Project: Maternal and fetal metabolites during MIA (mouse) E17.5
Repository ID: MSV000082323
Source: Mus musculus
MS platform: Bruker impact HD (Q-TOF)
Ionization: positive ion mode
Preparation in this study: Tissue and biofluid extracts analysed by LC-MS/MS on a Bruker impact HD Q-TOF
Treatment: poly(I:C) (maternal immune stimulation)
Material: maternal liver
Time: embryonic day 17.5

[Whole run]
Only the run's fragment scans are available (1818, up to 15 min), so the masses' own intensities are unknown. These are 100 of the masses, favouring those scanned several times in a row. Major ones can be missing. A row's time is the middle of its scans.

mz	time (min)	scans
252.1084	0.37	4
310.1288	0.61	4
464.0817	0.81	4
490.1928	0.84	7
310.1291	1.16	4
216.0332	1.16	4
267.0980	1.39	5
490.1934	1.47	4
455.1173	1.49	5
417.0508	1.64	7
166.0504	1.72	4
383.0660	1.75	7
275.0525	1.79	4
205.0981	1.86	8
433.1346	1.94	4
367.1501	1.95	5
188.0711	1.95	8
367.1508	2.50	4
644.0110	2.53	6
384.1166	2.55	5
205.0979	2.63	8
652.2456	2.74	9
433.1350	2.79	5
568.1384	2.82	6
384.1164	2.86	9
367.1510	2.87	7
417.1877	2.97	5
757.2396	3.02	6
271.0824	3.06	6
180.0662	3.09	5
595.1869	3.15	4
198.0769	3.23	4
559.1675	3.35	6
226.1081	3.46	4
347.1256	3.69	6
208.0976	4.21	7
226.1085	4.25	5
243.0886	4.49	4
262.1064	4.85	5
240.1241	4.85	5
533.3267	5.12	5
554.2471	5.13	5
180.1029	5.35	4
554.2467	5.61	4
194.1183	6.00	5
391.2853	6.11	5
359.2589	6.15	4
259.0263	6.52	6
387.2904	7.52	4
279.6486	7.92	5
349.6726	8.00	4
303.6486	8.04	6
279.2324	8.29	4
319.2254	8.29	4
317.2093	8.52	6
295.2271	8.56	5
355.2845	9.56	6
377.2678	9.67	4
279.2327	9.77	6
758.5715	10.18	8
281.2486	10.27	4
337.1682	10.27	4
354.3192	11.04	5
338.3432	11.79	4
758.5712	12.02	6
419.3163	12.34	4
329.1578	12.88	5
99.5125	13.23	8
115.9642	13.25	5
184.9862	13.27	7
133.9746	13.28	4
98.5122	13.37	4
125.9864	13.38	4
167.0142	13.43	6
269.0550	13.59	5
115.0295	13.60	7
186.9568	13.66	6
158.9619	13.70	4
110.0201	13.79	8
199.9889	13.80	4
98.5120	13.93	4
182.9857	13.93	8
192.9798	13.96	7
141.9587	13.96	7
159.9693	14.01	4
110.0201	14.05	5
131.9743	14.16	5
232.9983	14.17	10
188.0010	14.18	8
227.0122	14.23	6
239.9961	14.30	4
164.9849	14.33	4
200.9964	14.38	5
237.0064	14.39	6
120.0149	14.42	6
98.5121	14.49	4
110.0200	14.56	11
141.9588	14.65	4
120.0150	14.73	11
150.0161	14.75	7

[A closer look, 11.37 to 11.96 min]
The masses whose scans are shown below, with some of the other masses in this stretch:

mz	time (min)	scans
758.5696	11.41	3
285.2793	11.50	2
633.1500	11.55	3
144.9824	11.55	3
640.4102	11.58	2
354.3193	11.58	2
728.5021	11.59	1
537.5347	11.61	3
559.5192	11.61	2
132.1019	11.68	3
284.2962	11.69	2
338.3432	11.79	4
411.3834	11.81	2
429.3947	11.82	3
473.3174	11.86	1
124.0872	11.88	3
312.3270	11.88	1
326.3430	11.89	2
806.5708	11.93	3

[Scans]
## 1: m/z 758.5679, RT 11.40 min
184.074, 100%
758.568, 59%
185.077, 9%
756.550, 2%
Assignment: Fragments are those of a phosphatidylcholine. Mass fits PC 34:2, C42H80NO8P, as [M+H]+. Sum composition; the individual chains are not resolved.
Peaks:
  184.074: C5H15NO4P+
  758.568: precursor

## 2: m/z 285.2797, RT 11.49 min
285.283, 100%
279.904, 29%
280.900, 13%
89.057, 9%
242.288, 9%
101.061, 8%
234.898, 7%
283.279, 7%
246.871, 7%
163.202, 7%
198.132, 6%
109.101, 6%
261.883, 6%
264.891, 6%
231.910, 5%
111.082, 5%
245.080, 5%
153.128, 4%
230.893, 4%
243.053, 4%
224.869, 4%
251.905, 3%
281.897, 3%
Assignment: Fragments with one fitting formula: 101.061 C5H9O2+.

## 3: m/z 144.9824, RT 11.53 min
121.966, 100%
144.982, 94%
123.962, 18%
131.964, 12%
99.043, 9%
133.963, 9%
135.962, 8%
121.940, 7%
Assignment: Reads as inorganic or metal-containing ion.

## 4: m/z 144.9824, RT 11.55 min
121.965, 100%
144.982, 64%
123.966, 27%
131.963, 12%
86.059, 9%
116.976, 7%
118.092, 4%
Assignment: Reads as inorganic or metal-containing ion.

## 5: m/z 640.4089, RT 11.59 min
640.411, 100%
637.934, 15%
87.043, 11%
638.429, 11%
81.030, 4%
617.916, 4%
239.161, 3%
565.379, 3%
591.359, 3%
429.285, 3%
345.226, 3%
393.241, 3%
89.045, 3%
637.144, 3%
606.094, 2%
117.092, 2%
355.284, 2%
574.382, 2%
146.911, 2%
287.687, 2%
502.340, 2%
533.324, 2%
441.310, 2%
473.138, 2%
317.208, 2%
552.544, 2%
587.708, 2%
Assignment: Precursor loses C2H5NO2 to 565.379. Fragments with one fitting formula: 117.092 C6H13O2+, 87.043 C4H7O2+.

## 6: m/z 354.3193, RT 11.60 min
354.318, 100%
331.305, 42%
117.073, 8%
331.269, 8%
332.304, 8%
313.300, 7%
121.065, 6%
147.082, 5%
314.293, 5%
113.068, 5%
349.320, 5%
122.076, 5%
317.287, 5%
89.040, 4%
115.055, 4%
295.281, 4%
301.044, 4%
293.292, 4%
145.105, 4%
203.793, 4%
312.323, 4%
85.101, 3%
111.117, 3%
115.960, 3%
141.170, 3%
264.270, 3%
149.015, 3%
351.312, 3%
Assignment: Fragments with one fitting formula: 115.055 C9H7+, 111.117 C8H15+, 85.101 C6H13+.

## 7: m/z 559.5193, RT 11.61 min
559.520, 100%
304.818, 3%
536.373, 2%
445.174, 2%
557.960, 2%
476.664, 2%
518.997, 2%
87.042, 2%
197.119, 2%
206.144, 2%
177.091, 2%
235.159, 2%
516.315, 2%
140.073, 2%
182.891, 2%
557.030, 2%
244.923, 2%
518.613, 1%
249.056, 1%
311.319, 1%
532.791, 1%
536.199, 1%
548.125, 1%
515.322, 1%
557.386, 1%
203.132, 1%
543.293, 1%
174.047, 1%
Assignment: The ion is C34H68N2NaO2+. This ion alone may not settle the call.

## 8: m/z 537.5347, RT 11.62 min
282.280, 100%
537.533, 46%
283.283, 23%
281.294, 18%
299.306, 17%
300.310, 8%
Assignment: Likely formula C34H68N2O2 ([M+H]+, ion C34H69N2O2+). A better scan would help confirm this.
Ranked candidates for C34H68N2O2 [M+H]+:
  27% N-[2-(hexadecanoylamino)ethyl]hexadecanamide, CCCCCCCCCCCCCCCC(=O)NCCNC(=O)CCCCCCCCCCCCCCC
  3% 2-hexyl-N-[2-(2-hexyldecanoylamino)ethyl]decanamide, CCCCCCCCC(CCCCCC)C(=O)NCCNC(=O)C(CCCCCC)CCCCCCCC
  70% none of these
Peaks:
  281.294: C18H37N2+
  282.280: C18H36NO+
  299.306: C18H39N2O+
  537.533: precursor

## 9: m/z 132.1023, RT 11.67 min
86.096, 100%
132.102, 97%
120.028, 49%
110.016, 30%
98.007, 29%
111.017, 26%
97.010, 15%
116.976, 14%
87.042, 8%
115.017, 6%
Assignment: Best ion formula, uncertain: C6H14NO2+. A better scan would help confirm this.

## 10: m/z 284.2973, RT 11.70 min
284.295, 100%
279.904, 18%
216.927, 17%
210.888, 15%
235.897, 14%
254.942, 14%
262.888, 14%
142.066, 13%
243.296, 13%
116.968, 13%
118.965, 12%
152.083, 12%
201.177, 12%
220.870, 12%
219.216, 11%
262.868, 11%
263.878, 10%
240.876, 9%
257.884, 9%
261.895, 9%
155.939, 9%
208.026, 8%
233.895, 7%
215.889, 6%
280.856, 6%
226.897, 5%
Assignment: Best ion formula, uncertain: C18H38NO+. A better scan would help confirm this. Some main peaks are unassigned, so the spectrum may be mixed.

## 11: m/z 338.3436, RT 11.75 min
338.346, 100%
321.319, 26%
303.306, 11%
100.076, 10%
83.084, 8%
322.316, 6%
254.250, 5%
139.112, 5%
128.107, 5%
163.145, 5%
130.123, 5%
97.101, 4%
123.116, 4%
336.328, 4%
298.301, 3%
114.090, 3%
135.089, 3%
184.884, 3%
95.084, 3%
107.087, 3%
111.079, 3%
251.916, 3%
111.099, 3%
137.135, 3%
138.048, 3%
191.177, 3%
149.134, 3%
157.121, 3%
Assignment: Precursor loses NH3 to 321.319, H2O + NH3 to 303.306. Fragments with one fitting formula: 107.087 C8H11+, 97.101 C7H13+, 83.084 C6H11+.

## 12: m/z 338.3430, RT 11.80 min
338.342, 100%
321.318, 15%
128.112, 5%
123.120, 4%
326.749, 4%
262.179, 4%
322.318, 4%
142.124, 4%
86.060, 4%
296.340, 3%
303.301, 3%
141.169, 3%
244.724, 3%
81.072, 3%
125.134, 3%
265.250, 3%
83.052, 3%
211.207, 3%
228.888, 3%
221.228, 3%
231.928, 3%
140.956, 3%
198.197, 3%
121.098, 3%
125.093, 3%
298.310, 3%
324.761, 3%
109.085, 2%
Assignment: The ion is C22H44NO+. A better scan would help confirm this.

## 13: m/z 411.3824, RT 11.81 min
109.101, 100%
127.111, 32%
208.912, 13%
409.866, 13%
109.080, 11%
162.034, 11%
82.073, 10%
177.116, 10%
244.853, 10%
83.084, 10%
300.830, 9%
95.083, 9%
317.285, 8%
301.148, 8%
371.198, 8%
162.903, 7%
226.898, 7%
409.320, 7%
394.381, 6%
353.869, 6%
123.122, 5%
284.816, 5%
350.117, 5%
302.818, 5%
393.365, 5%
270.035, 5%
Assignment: Best ion formula, uncertain: C26H51O3+.

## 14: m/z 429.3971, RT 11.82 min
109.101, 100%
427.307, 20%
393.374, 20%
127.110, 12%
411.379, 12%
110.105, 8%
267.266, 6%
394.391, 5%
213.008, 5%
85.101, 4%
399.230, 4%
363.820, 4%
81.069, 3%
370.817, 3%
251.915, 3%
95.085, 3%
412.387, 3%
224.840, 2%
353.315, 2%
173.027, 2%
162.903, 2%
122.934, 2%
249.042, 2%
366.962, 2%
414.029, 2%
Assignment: Best ion formula, uncertain: C26H53O4+. A better scan would help confirm this.
Peaks:
  109.101: C8H13+
  393.374: C26H49O2+ (loss of 2 H2O)

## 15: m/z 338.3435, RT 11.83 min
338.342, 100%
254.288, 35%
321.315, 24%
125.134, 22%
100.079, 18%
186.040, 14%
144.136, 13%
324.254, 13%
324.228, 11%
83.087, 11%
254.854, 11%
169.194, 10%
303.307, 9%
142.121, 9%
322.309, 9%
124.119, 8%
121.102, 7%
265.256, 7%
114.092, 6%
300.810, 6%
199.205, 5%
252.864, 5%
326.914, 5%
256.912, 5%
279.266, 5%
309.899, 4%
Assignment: The ion is C22H44NO+. A better scan would help confirm this.

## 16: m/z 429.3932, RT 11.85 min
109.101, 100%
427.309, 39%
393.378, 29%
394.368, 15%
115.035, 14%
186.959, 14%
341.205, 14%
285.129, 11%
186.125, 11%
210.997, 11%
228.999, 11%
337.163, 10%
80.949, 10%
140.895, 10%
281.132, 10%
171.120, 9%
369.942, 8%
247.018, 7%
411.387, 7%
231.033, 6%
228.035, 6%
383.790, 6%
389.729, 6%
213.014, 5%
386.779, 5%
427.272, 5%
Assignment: Best ion formula, uncertain: C26H53O4+.

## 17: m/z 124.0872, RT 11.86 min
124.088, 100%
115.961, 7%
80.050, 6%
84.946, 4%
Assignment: Likely formula C6H9N3 ([M+H]+, ion C6H10N3+).

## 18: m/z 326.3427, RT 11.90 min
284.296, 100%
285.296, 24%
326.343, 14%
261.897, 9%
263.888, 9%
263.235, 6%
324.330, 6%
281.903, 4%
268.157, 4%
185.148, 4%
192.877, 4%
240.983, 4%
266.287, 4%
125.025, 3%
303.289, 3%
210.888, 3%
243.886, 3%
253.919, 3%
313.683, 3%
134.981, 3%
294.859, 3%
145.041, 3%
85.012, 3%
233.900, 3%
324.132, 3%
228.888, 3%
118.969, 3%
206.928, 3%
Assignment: Best ion formula, uncertain: C21H44NO+.
Peaks:
  284.296: C18H38NO+ (loss of C3H6)
  326.343: precursor

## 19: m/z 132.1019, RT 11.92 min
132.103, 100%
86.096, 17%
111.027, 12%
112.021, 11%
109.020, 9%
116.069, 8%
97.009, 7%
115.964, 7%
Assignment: Likely formula C6H13NO2 ([M+H]+, ion C6H14NO2+).

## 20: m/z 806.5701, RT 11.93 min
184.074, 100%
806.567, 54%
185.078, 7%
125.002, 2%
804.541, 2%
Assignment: [M+H]+ of PC 38:6, C46H80NO8P (rule-based lipid annotation).
Peaks:
  184.074: C5H15NO4P+
  806.567: precursor

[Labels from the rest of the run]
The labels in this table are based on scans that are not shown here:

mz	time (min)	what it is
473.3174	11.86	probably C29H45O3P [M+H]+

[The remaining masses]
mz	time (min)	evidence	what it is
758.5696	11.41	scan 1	PC 34:2, C42H80NO8P [M+H]+
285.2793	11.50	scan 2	not assigned
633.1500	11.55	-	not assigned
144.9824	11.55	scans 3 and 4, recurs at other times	probably an inorganic or metal-containing ion (perhaps background, or a peak's tail)
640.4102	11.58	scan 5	not assigned
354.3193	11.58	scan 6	not assigned
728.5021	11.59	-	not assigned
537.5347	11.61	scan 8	probably C34H68N2O2 [M+H]+
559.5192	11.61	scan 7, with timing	probably [M+Na]+ of the molecule that gives 537.5347 (C34H68N2O2)
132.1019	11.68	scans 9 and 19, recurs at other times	probably C6H13NO2 [M+H]+ (perhaps background, or a peak's tail)
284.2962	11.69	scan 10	tentatively C18H38NO+ (the spectrum may be mixed)
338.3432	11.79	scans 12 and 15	probably C22H44NO+
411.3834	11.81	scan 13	tentatively C26H51O3+
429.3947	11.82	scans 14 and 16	tentatively C26H53O4+
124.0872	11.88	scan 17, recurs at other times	probably C6H9N3 [M+H]+ (perhaps background, or a peak's tail)
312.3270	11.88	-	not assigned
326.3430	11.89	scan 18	tentatively C21H44NO+
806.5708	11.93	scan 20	PC 38:6, C46H80NO8P [M+H]+

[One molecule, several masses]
- At 11.61 min, 2 masses probably come from one molecule, C34H68N2O2: 537.5347 [M+H]+ and 559.5192 [M+Na]+.